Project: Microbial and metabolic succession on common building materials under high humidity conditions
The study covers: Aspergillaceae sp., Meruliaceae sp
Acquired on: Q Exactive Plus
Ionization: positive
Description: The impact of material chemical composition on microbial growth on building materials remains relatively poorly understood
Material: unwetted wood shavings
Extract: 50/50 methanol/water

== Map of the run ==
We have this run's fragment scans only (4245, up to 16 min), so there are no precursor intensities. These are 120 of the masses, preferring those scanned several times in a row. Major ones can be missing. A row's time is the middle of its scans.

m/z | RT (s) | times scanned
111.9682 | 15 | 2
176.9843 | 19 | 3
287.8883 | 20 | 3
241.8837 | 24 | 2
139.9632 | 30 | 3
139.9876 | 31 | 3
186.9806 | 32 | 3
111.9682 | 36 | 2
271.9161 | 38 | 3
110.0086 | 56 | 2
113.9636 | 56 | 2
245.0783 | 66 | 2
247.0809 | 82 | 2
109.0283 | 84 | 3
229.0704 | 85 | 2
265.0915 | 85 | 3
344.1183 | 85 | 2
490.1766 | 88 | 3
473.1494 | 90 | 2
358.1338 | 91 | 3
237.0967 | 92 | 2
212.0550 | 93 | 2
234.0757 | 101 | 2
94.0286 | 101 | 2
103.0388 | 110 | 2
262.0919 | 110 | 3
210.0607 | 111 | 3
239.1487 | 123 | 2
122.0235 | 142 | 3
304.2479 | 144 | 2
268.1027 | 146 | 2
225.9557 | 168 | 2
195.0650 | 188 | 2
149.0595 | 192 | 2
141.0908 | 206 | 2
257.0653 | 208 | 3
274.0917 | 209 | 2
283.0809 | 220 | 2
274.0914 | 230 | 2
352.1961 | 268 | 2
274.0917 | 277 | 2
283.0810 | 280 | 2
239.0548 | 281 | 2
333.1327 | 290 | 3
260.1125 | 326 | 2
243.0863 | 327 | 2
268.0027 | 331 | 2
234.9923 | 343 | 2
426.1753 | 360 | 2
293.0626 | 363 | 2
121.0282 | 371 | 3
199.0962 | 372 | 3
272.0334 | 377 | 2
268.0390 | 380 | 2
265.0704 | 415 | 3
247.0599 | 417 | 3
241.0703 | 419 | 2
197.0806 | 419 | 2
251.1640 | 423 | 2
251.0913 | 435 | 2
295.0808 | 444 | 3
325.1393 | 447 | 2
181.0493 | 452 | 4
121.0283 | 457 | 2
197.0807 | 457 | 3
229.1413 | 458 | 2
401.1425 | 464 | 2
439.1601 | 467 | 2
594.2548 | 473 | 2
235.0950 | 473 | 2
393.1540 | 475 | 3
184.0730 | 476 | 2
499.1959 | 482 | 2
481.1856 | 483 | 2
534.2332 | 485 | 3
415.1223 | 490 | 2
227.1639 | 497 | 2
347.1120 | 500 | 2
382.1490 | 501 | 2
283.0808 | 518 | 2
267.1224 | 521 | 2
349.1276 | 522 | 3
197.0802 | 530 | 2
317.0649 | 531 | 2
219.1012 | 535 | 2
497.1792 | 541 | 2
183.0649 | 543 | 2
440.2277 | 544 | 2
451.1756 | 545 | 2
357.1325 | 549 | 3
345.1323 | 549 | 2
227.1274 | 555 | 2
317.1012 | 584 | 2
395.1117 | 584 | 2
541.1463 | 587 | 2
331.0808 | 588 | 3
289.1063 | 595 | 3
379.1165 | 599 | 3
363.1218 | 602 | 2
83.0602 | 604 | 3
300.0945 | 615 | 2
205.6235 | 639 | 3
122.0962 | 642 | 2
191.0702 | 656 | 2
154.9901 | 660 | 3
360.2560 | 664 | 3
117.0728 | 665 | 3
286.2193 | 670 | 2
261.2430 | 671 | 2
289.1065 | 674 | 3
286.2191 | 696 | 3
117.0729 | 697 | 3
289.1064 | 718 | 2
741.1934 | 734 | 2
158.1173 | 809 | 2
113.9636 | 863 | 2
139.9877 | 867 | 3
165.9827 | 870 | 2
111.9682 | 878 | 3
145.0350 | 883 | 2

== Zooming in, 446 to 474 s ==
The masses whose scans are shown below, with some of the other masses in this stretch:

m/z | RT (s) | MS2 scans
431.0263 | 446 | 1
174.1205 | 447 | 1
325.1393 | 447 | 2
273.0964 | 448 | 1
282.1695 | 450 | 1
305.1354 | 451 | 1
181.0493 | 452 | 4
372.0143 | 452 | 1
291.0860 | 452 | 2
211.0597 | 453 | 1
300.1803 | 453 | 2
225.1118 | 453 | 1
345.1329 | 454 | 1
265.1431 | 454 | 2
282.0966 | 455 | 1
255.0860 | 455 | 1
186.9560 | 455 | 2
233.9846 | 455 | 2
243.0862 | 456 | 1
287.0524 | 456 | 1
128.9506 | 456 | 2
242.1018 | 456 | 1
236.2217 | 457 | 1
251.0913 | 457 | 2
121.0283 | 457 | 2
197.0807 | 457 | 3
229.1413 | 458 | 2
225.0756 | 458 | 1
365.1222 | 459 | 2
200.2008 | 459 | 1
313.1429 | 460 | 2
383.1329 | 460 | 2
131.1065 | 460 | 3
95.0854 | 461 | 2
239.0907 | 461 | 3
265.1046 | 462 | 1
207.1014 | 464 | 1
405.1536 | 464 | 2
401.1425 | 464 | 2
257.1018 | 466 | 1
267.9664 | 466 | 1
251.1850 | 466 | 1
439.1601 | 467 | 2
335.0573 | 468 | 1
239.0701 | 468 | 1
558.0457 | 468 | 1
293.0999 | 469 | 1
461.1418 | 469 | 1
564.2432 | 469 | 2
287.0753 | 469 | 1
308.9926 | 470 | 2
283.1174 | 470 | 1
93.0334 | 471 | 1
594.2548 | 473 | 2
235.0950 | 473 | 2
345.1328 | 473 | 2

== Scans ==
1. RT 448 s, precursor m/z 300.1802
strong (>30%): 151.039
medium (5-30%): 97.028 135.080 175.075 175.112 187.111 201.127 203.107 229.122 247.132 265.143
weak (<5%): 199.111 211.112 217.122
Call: Likely formula C15H22O5 ([M+NH4]+, ion C15H26NO5+). Confidence 0.96.
Fragment ions:
m/z 265.143 C15H21O4+ (H2O + NH3 lost)
m/z 247.132 C15H19O3+ (2 H2O + NH3 lost)
m/z 229.122 C15H17O2+
m/z 217.122 C14H17O2+
m/z 211.112 C15H15O+
m/z 203.107 C13H15O2+
m/z 201.127 C14H17O+
m/z 199.111 C14H15O+
m/z 187.111 C13H15O+
m/z 175.112 C12H15O+
m/z 151.039 C8H7O3+
m/z 135.080 C9H11O+
m/z 97.028 C5H5O2+

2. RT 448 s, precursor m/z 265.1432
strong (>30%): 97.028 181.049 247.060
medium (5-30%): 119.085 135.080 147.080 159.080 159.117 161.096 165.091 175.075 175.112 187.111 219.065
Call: Comes out with scan 1, and the two masses fit one molecule, C15H22O5, as [M+NH4]+ there and [M+H-H2O]+ here. The ion is then C15H21O4+.
Fragment ions:
m/z 187.111 C13H15O+ (C2H6O3 lost)
m/z 181.049 C9H9O4+ (C6H12 lost)
m/z 175.112 C12H15O+ (C3H6O3 lost)
m/z 175.075 C11H11O2+ (C4H10O2 lost)
m/z 165.091 C10H13O2+
m/z 161.096 C11H13O+
m/z 159.117 C12H15+
m/z 159.080 C11H11O+
m/z 147.080 C10H11O+
m/z 135.080 C9H11O+
m/z 119.085 C9H11+
m/z 97.028 C5H5O2+

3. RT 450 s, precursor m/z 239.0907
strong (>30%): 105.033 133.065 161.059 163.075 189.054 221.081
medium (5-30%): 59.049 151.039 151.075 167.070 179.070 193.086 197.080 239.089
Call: Likely formula C12H14O5 ([M+H]+, ion C12H15O5+). Confidence 0.92.
Fragment ions:
m/z 239.089 precursor
m/z 221.081 C12H13O4+ (H2O lost)
m/z 197.080 C10H13O4+ (C2H2O lost)
m/z 193.086 C11H13O3+ (CH2O2 lost)
m/z 189.054 C11H9O3+
m/z 179.070 C10H11O3+ (C2H4O2 lost)
m/z 167.070 C9H11O3+ (C3H4O2 lost)
m/z 163.075 C10H11O2+ (C2H4O3 lost)
m/z 161.059 C10H9O2+ (C2H6O3 lost)
m/z 151.075 C9H11O2+ (C3H4O3 lost)
m/z 151.039 C8H7O3+ (C4H8O2 lost)
m/z 133.065 C9H9O+
m/z 105.033 C7H5O+
m/z 59.049 C3H7O+

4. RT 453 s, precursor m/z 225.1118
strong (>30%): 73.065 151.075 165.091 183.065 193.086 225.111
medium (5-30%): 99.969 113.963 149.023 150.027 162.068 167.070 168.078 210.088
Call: Ion formula C12H17O4+; adduct and structure open. Confidence 0.99.
Fragment ions:
m/z 225.111 precursor
m/z 210.088 C11H14O4+•
m/z 193.086 C11H13O3+ (CH4O lost)
m/z 183.065 C9H11O4+ (C3H6 lost)
m/z 168.078 C9H12O3+•
m/z 167.070 C9H11O3+ (C3H6O lost)
m/z 165.091 C10H13O2+ (C2H4O2 lost)
m/z 162.068 C10H10O2+•
m/z 151.075 C9H11O2+ (C3H6O2 lost)
m/z 73.065 C4H9O+

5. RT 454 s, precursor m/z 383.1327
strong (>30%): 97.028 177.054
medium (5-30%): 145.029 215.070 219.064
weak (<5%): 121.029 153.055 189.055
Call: Tentative formulas, best first: C18H23O9+, score 0.77. If right, neutral C18H22O9, [M+H]+. If C18H23O9+: assigned product ions: 219.064 C12H11O4+, 215.070 C13H11O3+, 177.054 C10H9O3+, 153.055 C8H9O3+, 145.029 C9H5O2+, 97.028 C5H5O2+.

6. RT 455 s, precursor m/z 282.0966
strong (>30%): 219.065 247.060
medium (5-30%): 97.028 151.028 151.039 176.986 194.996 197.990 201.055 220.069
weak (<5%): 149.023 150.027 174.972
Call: Tentative composition C13H16NO6+. Confidence 0.64.
Fragment ions:
m/z 247.060 C13H11O5+ (H2O + NH3 lost)
m/z 219.065 C12H11O4+ (CH5NO2 lost)
m/z 201.055 C12H9O3+
m/z 151.039 C8H7O3+
m/z 97.028 C5H5O2+

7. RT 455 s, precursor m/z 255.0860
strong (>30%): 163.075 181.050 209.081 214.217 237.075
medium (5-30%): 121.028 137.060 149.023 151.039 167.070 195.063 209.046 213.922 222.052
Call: Likely formula C12H14O6 ([M+H]+, ion C12H15O6+). Confidence 0.95.
Fragment ions:
m/z 237.075 C12H13O5+ (H2O lost)
m/z 222.052 C11H10O5+•
m/z 209.081 C11H13O4+ (CH2O2 lost)
m/z 181.050 C9H9O4+ (C3H6O2 lost)
m/z 167.070 C9H11O3+ (C3H4O3 lost)
m/z 163.075 C10H11O2+ (C2H4O4 lost)
m/z 151.039 C8H7O3+
m/z 149.023 C8H5O3+
m/z 137.060 C8H9O2+
m/z 121.028 C7H5O2+

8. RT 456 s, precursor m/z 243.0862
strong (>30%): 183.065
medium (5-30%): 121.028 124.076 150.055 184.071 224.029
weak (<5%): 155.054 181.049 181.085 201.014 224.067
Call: Tentative composition C11H15O6+. Confidence 0.83.
Fragment ions:
m/z 183.065 C9H11O4+ (C2H4O2 lost)
m/z 181.085 C10H13O3+ (CH2O3 lost)
m/z 121.028 C7H5O2+

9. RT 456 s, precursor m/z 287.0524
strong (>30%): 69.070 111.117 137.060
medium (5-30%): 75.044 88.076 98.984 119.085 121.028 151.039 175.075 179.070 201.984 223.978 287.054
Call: Low-mass fragments fit 119.085 C9H11+, 88.076 C4H10NO+, 75.044 C3H7O2+, 69.070 C5H9+.

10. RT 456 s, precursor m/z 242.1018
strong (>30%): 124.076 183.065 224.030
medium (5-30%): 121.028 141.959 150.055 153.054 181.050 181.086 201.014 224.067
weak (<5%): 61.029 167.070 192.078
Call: Tentative composition C11H16NO5+. Confidence 0.85.
Fragment ions:
m/z 183.065 C9H11O4+ (C2H5NO lost)
m/z 181.086 C10H13O3+ (CH3NO2 lost)
m/z 181.050 C9H9O4+ (C2H7NO lost)
m/z 167.070 C9H11O3+ (C2H5NO2 lost)
m/z 153.054 C8H9O3+ (C3H7NO2 lost)
m/z 150.055 C8H8NO2+ (C3H8O3 lost)
m/z 124.076 C7H10NO+
m/z 121.028 C7H5O2+
m/z 61.029 C2H5O2+

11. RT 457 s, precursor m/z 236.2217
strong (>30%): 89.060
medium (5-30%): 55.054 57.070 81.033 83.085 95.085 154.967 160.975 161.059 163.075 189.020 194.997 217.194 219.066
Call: Tentative composition C12H30NO3+. Confidence 0.69.
Fragment ions:
m/z 95.085 C7H11+
m/z 83.085 C6H11+
m/z 57.070 C4H9+
m/z 55.054 C4H7+

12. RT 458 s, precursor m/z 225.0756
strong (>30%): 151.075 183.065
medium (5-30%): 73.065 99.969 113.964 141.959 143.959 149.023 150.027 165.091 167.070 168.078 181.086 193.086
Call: Likely formula C11H12O5 ([M+H]+, ion C11H13O5+). Confidence 0.92.
Fragment ions:
m/z 183.065 C9H11O4+ (C2H2O lost)
m/z 181.086 C10H13O3+ (CO2 lost)
m/z 167.070 C9H11O3+ (C2H2O2 lost)
m/z 151.075 C9H11O2+ (C2H2O3 lost)
m/z 149.023 C8H5O3+ (C3H8O2 lost)
m/z 73.065 C4H9O+

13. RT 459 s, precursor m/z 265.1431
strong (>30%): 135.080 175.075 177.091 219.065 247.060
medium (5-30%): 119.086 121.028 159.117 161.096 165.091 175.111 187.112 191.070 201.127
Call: Elutes with scan 1, and together they fit one molecule, C15H22O5, as [M+NH4]+ there and [M+H-H2O]+ here. So this ion is probably C15H21O4+.
Fragment ions:
m/z 201.127 C14H17O+ (CH2O2 + H2O lost)
m/z 191.070 C11H11O3+ (C4H10O lost)
m/z 187.112 C13H15O+ (C2H6O3 lost)
m/z 177.091 C11H13O2+ (C4H8O2 lost)
m/z 175.111 C12H15O+ (C3H6O3 lost)
m/z 175.075 C11H11O2+ (C4H10O2 lost)
m/z 165.091 C10H13O2+
m/z 161.096 C11H13O+
m/z 159.117 C12H15+
m/z 135.080 C9H11O+
m/z 121.028 C7H5O2+
m/z 119.086 C9H11+

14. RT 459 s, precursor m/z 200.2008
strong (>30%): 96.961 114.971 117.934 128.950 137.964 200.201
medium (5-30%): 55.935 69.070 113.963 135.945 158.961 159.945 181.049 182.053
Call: Tentative composition C12H26NO+. This spectrum alone may not be enough to confirm it. Some main peaks are unassigned, so the spectrum may be mixed.

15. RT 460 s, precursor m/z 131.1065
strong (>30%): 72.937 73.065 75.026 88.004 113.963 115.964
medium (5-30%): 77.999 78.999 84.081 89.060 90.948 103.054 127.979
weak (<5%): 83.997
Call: Low-mass fragments fit 89.060 C4H9O2+, 84.081 C5H10N+. Possible markers: 84.081 (lysine or pipecolate immonium).

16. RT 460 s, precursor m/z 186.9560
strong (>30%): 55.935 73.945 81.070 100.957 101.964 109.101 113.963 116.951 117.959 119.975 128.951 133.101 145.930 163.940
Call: Reads as inorganic or metal-containing ion. Confidence 0.80.

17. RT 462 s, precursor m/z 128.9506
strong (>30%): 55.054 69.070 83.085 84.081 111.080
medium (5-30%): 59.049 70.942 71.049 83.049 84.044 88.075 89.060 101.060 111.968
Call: No annotation.

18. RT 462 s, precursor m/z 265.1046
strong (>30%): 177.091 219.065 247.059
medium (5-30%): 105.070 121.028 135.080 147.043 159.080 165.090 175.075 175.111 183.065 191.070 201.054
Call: Likely formula C12H18O5 ([M+Na]+, ion C12H18NaO5+). Another ion of the same compound would help confirm this. Confidence 0.77.
Fragment ions:
m/z 191.070 C11H11O3+
m/z 183.065 C9H11O4+ (C3H7NaO lost)
m/z 177.091 C11H13O2+
m/z 175.075 C11H11O2+
m/z 165.090 C10H13O2+
m/z 159.080 C11H11O+
m/z 147.043 C9H7O2+
m/z 135.080 C9H11O+
m/z 121.028 C7H5O2+
m/z 105.070 C8H9+

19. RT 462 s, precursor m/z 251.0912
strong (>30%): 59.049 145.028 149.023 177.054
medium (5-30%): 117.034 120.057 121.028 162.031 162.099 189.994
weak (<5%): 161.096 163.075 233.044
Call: Likely formula C13H14O5 ([M+H]+, ion C13H15O5+). Confidence 0.96.
Fragment ions:
m/z 177.054 C10H9O3+ (C3H6O2 lost)
m/z 163.075 C10H11O2+ (C3H4O3 lost)
m/z 161.096 C11H13O+ (C2H2O4 lost)
m/z 149.023 C8H5O3+
m/z 145.028 C9H5O2+
m/z 121.028 C7H5O2+
m/z 120.057 C8H8O+•
m/z 117.034 C8H5O+
m/z 59.049 C3H7O+

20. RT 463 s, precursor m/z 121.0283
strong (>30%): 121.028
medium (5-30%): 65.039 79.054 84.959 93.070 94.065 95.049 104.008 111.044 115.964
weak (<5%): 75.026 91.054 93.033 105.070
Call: Tentative composition C7H5O2+.

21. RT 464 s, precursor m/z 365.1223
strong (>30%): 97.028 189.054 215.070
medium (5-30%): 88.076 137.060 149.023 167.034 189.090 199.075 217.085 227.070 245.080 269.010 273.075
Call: Tentative composition C18H21O8+. Confidence 0.51.
Fragment ions:
m/z 273.075 C15H13O5+ (C3H8O3 lost)
m/z 245.080 C14H13O4+
m/z 227.070 C14H11O3+
m/z 217.085 C13H13O3+
m/z 215.070 C13H11O3+
m/z 199.075 C13H11O2+
m/z 189.090 C12H13O2+
m/z 189.054 C11H9O3+
m/z 167.034 C8H7O4+
m/z 149.023 C8H5O3+
m/z 137.060 C8H9O2+
m/z 97.028 C5H5O2+

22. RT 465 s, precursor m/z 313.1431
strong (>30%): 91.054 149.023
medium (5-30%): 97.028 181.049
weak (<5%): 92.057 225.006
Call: [M+H]+ of C19H20O4: Benzyl butyl phthalate, CCCCOC(=O)c1ccccc1C(=O)OCc1ccccc1, or an isomer much like it. Confidence 0.95.
Fragment ions:
m/z 181.049 C9H9O4+
m/z 149.023 C8H5O3+
m/z 97.028 C5H5O2+
m/z 91.054 C7H7+
Possible structures for C19H20O4 [M+H]+ (probability):
Benzyl butyl phthalate, CCCCOC(=O)c1ccccc1C(=O)OCc1ccccc1 0.47
none of these 0.53

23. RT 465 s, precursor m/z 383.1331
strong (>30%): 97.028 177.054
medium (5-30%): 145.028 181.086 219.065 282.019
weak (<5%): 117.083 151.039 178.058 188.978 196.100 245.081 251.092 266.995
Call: Tentative composition C18H23O9+. This spectrum alone may not be enough to confirm it. Confidence 0.73.
Fragment ions:
m/z 251.092 C13H15O5+
m/z 245.081 C14H13O4+
m/z 219.065 C12H11O4+
m/z 181.086 C10H13O3+
m/z 177.054 C10H9O3+
m/z 145.028 C9H5O2+
m/z 97.028 C5H5O2+
Possible structures for C18H22O9 [M+H]+ (probability):
Ethyl chlorogenate, CCOC(=O)C1(O)CC(O)C(O)C(OC(=O)C=Cc2ccc(O)c(O)c2)C1 0.28
Ethyl 4-O-caffeoylquinate, CCOC(=O)C1(O)CC(O)C(OC(=O)C=Cc2ccc(O)c(O)c2)C(O)C1 0.04
none of these 0.68

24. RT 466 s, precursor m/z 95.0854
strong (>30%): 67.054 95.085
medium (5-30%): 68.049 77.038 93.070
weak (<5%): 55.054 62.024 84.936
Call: Ion formula C7H11+; adduct and structure open. Confidence 1.00.
Fragment ions:
m/z 95.085 precursor
m/z 67.054 C5H7+ (C2H4 lost)
m/z 55.054 C4H7+ (C3H4 lost)

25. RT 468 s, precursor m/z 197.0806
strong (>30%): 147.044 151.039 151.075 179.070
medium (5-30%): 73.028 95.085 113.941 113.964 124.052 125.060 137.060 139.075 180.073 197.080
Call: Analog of Vanillylmandelic acid (COc1cc(C(O)C(=O)O)ccc1O); mass difference -1.9793, +CH2 -O. Likely C10H12O4, observed as [M+H]+. The formula is firmer than the structure.
Fragment ions:
m/z 197.080 precursor
m/z 179.070 C10H11O3+ (H2O lost)
m/z 151.075 C9H11O2+ (CH2O2 lost)
m/z 151.039 C8H7O3+ (C2H6O lost)
m/z 147.044 C9H7O2+
m/z 137.060 C8H9O2+ (C2H4O2 lost)
m/z 125.060 C7H9O2+ (C3H4O2 lost)

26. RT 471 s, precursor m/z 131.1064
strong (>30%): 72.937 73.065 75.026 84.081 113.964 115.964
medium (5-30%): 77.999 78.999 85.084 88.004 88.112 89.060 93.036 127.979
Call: Low-mass fragments fit 89.060 C4H9O2+, 84.081 C5H10N+. Possible markers: 84.081 (lysine or pipecolate immonium).

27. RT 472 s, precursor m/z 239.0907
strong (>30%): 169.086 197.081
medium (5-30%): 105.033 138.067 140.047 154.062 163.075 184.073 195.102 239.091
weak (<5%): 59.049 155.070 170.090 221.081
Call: Ion formula C12H15O5+; adduct and structure open. Confidence 0.99.
Fragment ions:
m/z 239.091 precursor
m/z 221.081 C12H13O4+ (H2O lost)
m/z 197.081 C10H13O4+ (C2H2O lost)
m/z 195.102 C11H15O3+ (CO2 lost)
m/z 169.086 C9H13O3+ (C3H2O2 lost)
m/z 163.075 C10H11O2+ (C2H4O3 lost)
m/z 155.070 C8H11O3+ (C4H4O2 lost)
m/z 154.062 C8H10O3+•
m/z 105.033 C7H5O+
m/z 59.049 C3H7O+

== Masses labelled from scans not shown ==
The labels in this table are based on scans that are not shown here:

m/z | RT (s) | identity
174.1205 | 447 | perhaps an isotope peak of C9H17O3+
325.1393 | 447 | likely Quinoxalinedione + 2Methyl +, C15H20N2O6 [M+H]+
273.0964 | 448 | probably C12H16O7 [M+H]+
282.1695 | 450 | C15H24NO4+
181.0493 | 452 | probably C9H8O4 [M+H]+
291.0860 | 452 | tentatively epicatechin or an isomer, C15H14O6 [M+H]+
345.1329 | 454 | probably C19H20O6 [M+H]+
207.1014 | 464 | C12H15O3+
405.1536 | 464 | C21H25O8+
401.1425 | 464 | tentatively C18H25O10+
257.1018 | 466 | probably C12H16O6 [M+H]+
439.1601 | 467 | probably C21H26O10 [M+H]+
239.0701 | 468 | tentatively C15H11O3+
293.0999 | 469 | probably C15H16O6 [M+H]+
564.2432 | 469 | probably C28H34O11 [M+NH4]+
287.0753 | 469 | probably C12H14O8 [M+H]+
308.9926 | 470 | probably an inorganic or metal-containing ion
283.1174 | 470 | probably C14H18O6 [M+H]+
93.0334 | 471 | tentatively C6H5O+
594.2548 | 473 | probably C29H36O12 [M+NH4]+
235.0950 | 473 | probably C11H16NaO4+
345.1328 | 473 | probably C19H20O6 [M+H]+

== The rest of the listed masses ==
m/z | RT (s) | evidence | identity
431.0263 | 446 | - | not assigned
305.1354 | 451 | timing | probably [M+Na]+ of the molecule that gives 300.1803 (C15H22O5)
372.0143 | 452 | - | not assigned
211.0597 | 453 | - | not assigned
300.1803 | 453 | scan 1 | probably C15H22O5 [M+NH4]+
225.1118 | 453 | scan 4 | C12H17O4+
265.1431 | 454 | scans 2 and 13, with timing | probably [M+H-H2O]+ of the molecule that gives 300.1803 (C15H22O5)
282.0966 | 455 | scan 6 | tentatively C13H16NO6+
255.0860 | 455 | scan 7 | probably C12H14O6 [M+H]+
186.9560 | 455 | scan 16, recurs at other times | probably an inorganic or metal-containing ion (perhaps background, or a peak's tail)
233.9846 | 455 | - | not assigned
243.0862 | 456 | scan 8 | tentatively C11H15O6+
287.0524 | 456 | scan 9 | not assigned
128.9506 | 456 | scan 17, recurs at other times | not assigned (perhaps background, or a peak's tail)
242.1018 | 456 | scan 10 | tentatively C11H16NO5+
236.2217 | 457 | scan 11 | tentatively C12H30NO3+
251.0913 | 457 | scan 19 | probably C13H14O5 [M+H]+
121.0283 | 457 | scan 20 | tentatively C7H5O2+
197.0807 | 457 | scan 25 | probably C10H12O4 [M+H]+
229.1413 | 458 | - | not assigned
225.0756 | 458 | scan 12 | probably C11H12O5 [M+H]+
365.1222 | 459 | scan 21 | tentatively C18H21O8+
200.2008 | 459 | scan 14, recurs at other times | tentatively C12H26NO+ (the spectrum may be mixed) (perhaps background, or a peak's tail)
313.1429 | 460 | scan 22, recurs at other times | Benzyl butyl phthalate or an isomer, C19H20O4 [M+H]+, usually a lab contaminant (perhaps background, or a peak's tail)
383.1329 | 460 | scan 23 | tentatively C18H23O9+
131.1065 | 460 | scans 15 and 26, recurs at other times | not assigned (perhaps background, or a peak's tail)
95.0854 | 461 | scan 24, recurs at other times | C7H11+ (perhaps background, or a peak's tail)
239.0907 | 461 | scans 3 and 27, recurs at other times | probably C12H14O5 [M+H]+ (perhaps background, or a peak's tail)
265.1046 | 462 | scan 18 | probably C12H18O5 [M+Na]+
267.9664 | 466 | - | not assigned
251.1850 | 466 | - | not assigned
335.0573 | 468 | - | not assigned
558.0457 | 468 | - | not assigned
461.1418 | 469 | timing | probably [M+Na]+ of the molecule that gives 439.1601 (C21H26O10)

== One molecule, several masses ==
- At 453 s, 3 masses probably come from one molecule, C15H22O5: 300.1803 [M+NH4]+, 305.1354 [M+Na]+ and 265.1431 [M+H-H2O]+.
- At 467 s, 2 masses probably come from one molecule, C21H26O10: 439.1601 [M+H]+ and 461.1418 [M+Na]+.